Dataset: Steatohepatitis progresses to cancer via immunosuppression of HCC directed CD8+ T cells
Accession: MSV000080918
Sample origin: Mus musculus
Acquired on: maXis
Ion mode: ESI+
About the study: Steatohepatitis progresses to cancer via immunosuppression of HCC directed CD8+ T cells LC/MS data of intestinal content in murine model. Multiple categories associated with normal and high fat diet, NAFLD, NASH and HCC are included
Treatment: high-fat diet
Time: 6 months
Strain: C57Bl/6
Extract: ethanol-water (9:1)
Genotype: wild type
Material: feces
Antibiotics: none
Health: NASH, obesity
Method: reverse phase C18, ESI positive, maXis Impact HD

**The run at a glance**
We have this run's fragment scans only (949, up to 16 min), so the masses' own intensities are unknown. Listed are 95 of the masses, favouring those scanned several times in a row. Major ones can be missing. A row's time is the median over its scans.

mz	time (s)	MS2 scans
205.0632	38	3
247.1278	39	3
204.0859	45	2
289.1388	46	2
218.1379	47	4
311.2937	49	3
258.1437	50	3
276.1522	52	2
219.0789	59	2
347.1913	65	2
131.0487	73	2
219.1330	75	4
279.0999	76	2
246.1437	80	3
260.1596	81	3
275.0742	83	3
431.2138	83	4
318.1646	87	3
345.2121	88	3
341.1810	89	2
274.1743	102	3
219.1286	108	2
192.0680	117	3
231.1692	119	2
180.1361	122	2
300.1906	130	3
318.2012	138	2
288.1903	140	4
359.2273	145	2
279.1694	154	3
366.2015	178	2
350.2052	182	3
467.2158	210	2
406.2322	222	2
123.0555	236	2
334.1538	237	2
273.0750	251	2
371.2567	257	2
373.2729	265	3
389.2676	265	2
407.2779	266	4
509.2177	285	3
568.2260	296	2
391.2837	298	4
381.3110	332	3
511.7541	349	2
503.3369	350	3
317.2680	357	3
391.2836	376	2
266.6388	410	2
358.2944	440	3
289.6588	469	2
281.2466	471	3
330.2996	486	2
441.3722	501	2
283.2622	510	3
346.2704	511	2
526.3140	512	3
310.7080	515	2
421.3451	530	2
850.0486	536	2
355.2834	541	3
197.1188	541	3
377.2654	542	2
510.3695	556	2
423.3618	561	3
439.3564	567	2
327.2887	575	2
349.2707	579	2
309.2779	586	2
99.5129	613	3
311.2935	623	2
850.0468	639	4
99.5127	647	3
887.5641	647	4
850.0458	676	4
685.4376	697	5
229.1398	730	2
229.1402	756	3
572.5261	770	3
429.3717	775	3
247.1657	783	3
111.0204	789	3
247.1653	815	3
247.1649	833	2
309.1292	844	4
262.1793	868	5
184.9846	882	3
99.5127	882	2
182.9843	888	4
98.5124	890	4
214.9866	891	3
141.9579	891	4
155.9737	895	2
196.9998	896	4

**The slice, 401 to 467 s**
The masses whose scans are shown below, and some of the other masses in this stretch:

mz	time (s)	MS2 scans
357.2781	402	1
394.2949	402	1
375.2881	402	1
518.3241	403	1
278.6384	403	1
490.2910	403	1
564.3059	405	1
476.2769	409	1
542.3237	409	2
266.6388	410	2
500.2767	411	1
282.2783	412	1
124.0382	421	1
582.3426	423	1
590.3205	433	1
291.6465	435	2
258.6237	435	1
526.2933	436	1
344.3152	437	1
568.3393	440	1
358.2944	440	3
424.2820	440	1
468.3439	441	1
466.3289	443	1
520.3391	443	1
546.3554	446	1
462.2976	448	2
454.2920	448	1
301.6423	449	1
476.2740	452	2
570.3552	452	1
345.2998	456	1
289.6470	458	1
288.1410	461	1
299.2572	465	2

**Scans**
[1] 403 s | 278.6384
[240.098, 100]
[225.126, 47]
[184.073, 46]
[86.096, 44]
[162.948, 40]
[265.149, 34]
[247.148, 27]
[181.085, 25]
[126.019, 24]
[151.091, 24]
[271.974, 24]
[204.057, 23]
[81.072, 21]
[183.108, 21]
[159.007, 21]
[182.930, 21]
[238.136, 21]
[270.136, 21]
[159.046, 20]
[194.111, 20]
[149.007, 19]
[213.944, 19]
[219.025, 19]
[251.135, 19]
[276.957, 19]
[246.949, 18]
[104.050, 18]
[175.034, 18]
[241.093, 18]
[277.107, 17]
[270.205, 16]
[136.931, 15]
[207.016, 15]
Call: Not annotated.

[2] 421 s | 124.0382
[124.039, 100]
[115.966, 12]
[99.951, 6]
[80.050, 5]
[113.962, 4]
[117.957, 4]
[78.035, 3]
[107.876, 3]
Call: Tentative composition C6H6NO2+. This scan alone may not settle the call.

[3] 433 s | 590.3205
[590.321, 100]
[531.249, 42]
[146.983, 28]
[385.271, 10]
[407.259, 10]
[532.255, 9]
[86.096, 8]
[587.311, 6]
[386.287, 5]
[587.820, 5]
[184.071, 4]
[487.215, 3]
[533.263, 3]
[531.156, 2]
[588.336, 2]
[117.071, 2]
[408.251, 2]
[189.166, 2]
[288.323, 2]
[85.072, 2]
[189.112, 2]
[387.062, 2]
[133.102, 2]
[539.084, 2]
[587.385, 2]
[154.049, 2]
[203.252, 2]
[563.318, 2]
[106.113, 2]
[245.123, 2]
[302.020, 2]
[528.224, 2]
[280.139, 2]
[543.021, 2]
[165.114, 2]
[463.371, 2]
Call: Tentatively the lipid LPC 22:6 (C30H50NO7P, [M+Na]+). Estimated probability 0.61.
Assigned peaks: 590.321 = C30H50NNaO7P+ (precursor); 533.263 = C27H43NaO7P+; 531.249 = C27H41NaO7P+; 407.259 = C27H35O3+; 189.112 = C9H17O4+; 154.049 = C7H8NO3+; 146.983 = C4H4O4P+; 133.102 = C10H13+; 117.071 = C9H9+; 86.096 = C5H12N+

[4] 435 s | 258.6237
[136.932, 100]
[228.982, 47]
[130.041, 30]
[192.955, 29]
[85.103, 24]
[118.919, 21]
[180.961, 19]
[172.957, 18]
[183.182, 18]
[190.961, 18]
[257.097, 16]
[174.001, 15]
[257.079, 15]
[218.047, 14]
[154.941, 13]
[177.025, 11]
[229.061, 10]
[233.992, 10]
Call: Likely inorganic or metal-containing ion. This scan alone may not settle the call. Estimated probability 0.75.

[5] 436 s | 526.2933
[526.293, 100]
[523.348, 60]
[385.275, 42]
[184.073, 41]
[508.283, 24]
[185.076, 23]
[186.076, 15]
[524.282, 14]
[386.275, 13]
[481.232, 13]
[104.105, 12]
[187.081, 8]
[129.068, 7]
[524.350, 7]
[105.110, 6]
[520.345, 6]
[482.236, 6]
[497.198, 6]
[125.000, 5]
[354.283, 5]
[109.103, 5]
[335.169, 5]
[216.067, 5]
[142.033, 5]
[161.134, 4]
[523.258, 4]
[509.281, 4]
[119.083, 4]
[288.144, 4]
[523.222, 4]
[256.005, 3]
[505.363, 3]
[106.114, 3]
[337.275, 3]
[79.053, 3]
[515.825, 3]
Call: Tentative composition C27H45NO7P+. Estimated probability 0.81.
Assigned peaks: 526.293 = C27H45NO7P+ (precursor); 508.283 = C27H43NO6P+; 481.232 = C25H38O7P+; 385.275 = C25H37O3+; 186.076 = C8H12NO4+; 184.073 = C5H15NO4P+; 125.000 = C2H6O4P+; 79.053 = C6H7+

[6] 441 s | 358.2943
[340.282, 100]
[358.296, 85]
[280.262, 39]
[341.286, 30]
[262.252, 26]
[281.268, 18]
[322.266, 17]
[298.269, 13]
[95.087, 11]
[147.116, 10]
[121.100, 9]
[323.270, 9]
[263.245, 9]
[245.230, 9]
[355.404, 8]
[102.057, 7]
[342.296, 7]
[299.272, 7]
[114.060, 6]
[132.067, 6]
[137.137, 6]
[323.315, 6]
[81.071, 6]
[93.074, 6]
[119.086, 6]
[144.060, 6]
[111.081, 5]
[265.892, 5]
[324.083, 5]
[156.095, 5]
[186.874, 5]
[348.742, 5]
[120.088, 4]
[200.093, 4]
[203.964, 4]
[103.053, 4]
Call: Tentative composition C20H40NO4+. This scan alone may not settle the call. Estimated probability 0.89.
Assigned peaks: 358.296 = C20H40NO4+ (precursor); 340.282 = C20H38NO3+; 280.262 = C18H34NO+; 262.252 = C18H32N+; 147.116 = C11H15+; 121.100 = C9H13+; 119.086 = C9H11+; 111.081 = C7H11O+; 103.053 = C8H7+; 81.071 = C6H9+

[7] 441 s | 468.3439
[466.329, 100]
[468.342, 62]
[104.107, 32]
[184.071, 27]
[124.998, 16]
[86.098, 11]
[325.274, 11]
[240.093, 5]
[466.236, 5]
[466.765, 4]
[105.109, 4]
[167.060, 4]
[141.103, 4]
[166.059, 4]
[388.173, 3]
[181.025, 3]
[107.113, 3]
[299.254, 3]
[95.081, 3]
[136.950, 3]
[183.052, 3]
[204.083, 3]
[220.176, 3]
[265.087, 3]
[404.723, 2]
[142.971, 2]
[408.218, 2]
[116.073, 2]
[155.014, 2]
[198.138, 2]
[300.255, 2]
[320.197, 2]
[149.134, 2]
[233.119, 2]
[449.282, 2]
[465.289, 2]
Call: Tentative composition C23H51NO6P+. This scan alone may not settle the call.

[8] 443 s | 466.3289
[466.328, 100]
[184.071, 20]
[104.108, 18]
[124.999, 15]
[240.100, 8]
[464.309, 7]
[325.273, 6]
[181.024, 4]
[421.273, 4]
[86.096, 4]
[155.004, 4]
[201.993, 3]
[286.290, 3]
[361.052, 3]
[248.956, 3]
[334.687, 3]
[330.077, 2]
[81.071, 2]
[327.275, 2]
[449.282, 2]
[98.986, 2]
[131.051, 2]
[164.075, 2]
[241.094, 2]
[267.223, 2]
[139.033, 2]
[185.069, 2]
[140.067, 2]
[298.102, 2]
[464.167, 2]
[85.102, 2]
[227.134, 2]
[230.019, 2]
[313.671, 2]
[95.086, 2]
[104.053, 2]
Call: Tentative composition C23H49NO6P+.

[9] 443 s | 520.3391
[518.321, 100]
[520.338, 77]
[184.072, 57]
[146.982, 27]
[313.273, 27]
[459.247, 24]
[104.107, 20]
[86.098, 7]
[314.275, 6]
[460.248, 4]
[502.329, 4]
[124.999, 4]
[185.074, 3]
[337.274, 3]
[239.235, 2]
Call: Ion formula C26H51NO7P+; adduct and structure open.

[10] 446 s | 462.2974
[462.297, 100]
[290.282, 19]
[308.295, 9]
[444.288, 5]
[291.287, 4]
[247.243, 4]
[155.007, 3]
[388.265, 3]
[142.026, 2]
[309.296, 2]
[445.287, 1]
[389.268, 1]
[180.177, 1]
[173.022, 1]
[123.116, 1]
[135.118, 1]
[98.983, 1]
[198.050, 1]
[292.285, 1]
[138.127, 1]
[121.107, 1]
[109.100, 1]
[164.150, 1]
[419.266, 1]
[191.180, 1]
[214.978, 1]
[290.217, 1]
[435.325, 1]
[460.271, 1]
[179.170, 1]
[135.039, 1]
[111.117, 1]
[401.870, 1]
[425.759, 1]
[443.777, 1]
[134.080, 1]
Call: Probably LPE O-18:3, C23H44NO6P, as [M+H]+. Estimated probability 0.84.
Assigned peaks: 462.297 = C23H45NO6P+ (precursor); 444.288 = C23H43NO5P+; 308.295 = C20H38NO+; 290.282 = C20H36N+; 247.243 = C18H31+; 198.050 = C5H13NO5P+; 142.026 = C2H9NO4P+; 138.127 = C9H16N+; 135.118 = C10H15+; 123.116 = C9H15+; 98.983 = H4O4P+

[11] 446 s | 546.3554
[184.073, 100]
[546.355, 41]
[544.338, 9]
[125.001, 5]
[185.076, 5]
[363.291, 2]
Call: C28H53NO7P+; most likely C28H52NO7P as [M+H]+. No structure assigned. Estimated probability 0.81.
Assigned peaks: 546.355 = C28H53NO7P+ (precursor); 184.073 = C5H15NO4P+; 125.001 = C2H6O4P+

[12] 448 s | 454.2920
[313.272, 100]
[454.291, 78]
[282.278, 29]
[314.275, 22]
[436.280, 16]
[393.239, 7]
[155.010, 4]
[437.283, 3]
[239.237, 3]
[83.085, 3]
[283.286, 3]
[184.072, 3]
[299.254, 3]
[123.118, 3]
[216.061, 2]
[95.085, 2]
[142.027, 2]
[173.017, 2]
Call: Lipid: LPE 16:0 (C21H44NO7P, [M+H]+).
Assigned peaks: 454.291 = C21H45NO7P+ (precursor); 436.280 = C21H43NO6P+; 393.239 = C19H38O6P+; 313.272 = C19H37O3+; 282.278 = C18H36NO+; 155.010 = C3H8O5P+

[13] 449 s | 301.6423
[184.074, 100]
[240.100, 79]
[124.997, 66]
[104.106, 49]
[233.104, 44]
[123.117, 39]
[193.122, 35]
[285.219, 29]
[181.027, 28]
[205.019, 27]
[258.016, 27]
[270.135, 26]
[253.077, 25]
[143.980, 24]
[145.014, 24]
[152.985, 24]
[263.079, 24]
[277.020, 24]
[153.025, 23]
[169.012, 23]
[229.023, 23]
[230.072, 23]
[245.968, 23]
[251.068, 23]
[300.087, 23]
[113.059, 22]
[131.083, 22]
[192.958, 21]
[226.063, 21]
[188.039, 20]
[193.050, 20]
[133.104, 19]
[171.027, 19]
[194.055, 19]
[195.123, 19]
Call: No annotation.

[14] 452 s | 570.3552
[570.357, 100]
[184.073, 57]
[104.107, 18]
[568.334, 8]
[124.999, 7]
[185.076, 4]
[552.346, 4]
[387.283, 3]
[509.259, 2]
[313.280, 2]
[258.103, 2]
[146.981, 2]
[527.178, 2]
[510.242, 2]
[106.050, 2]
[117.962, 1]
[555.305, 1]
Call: C30H53NO7P+; most likely C30H52NO7P as [M+H]+. No structure assigned. Estimated probability 0.91. Likely class: Glycerophospholipids.
Assigned peaks: 570.357 = C30H53NO7P+ (precursor); 552.346 = C30H51NO6P+; 184.073 = C5H15NO4P+; 124.999 = C2H6O4P+; 104.107 = C5H14NO+

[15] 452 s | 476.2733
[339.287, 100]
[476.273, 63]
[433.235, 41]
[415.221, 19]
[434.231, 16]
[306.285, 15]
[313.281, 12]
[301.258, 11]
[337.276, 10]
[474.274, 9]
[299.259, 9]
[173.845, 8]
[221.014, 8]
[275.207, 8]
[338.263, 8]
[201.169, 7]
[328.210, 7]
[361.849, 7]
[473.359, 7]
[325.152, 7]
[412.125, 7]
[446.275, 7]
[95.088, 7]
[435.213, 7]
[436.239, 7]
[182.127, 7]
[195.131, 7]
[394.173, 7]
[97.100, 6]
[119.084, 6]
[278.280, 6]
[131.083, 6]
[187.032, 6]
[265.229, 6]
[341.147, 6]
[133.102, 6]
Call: Comes out with scan 12, and the two masses fit one molecule, C21H44NO7P, as [M+H]+ there and [M+Na]+ here. The ion is then C21H44NNaO7P+.
Assigned peaks: 476.273 = C21H44NNaO7P+ (precursor); 436.239 = C18H40NNaO7P+; 433.235 = C19H39NaO7P+; 415.221 = C19H37NaO6P+; 339.287 = C19H40NaO3+; 338.263 = C18H37NNaO3+; 299.259 = C18H35O3+; 278.280 = C17H37NNa+; 133.102 = C10H13+; 97.100 = C7H13+

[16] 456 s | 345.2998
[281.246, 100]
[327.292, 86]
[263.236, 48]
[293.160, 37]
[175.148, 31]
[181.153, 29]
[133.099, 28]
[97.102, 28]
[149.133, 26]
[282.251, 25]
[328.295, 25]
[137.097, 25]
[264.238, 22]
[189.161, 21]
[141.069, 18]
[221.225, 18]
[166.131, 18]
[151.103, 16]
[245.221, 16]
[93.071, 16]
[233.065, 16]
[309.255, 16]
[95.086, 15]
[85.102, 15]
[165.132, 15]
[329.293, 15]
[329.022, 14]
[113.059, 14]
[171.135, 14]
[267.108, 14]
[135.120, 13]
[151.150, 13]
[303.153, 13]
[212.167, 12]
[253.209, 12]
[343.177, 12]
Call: Ion formula C20H41O4+; adduct and structure open.

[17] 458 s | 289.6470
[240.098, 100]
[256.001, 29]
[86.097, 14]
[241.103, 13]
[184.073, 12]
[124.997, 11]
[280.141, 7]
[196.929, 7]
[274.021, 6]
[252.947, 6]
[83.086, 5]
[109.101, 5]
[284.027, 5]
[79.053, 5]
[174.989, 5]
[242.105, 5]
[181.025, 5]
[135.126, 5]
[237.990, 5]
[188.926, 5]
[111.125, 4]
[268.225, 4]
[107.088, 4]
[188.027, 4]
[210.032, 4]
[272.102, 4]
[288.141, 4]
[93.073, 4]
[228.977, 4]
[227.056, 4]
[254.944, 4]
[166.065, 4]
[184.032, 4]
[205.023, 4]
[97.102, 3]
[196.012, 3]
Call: By mass alone: 86.097 C5H12N+, 83.086 C6H11+.

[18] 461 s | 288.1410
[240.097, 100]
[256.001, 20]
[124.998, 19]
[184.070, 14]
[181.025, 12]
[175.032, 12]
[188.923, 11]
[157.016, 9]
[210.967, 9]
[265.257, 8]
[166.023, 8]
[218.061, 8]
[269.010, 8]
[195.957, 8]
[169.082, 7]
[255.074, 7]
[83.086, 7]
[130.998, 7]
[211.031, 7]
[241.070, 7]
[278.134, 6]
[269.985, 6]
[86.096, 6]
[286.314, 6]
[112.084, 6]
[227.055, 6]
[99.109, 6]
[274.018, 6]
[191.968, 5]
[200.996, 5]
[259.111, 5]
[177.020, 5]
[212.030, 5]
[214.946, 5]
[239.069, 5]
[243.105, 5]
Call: By mass alone: 86.096 C5H12N+, 83.086 C6H11+.

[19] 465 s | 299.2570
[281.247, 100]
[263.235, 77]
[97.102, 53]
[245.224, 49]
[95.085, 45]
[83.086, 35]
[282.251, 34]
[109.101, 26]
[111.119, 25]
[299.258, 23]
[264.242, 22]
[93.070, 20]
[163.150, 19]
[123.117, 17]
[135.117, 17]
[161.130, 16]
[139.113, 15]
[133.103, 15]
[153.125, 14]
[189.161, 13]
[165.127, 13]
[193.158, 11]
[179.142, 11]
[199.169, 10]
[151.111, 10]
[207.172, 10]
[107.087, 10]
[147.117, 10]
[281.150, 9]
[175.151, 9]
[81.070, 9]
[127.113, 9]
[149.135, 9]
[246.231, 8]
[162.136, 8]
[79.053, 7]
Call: Ion formula C18H35O3+; adduct and structure open. Estimated probability 1.00.
Assigned peaks: 299.258 = C18H35O3+ (precursor); 281.247 = C18H33O2+; 263.235 = C18H31O+; 245.224 = C18H29+; 199.169 = C12H23O2+; 151.111 = C10H15O+; 147.117 = C11H15+; 135.117 = C10H15+; 123.117 = C9H15+; 109.101 = C8H13+; 97.102 = C7H13+; 95.085 = C7H11+; 93.070 = C7H9+; 83.086 = C6H11+; 81.070 = C6H9+

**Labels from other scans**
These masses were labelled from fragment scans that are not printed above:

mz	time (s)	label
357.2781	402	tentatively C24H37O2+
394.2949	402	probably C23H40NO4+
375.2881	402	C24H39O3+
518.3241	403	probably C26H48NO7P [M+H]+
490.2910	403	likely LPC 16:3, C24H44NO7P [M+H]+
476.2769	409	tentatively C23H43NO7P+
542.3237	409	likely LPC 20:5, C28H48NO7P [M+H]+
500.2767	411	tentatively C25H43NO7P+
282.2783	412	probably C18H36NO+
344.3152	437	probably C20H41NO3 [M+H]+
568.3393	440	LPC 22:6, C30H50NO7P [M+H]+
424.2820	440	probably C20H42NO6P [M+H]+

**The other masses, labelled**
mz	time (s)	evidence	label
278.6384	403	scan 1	unknown
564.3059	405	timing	probably [M+Na]+ of the molecule that gives 542.3237 (likely LPC 20:5)
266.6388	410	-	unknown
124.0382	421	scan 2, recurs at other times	tentatively C6H6NO2+ (perhaps background, or a peak's tail)
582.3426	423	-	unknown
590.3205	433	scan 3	tentatively LPC 22:6, C30H50NO7P [M+Na]+
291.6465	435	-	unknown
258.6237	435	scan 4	probably an inorganic or metal-containing ion
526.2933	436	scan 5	tentatively C27H45NO7P+
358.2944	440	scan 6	tentatively C20H40NO4+
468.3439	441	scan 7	tentatively C23H51NO6P+
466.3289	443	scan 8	tentatively C23H49NO6P+
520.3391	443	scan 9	probably C26H51NO7P+
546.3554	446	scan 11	probably C28H52NO7P [M+H]+
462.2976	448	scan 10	likely LPE O-18:3, C23H44NO6P [M+H]+
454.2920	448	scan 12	LPE 16:0, C21H44NO7P [M+H]+
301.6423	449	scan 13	unknown
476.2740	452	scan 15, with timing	probably [M+Na]+ of the molecule that gives 454.2920 (LPE 16:0)
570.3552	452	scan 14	probably C30H52NO7P [M+H]+
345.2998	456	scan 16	probably C20H41O4+
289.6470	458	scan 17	unknown
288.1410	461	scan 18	unknown
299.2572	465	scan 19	C18H35O3+

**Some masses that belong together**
- At 409 s, 2 masses probably come from one molecule, likely LPC 20:5 (C28H48NO7P): 542.3237 [M+H]+ and 564.3059 [M+Na]+.
- At 448 s, 2 masses probably come from one molecule, LPE 16:0 (C21H44NO7P): 454.2920 [M+H]+ and 476.2740 [M+Na]+.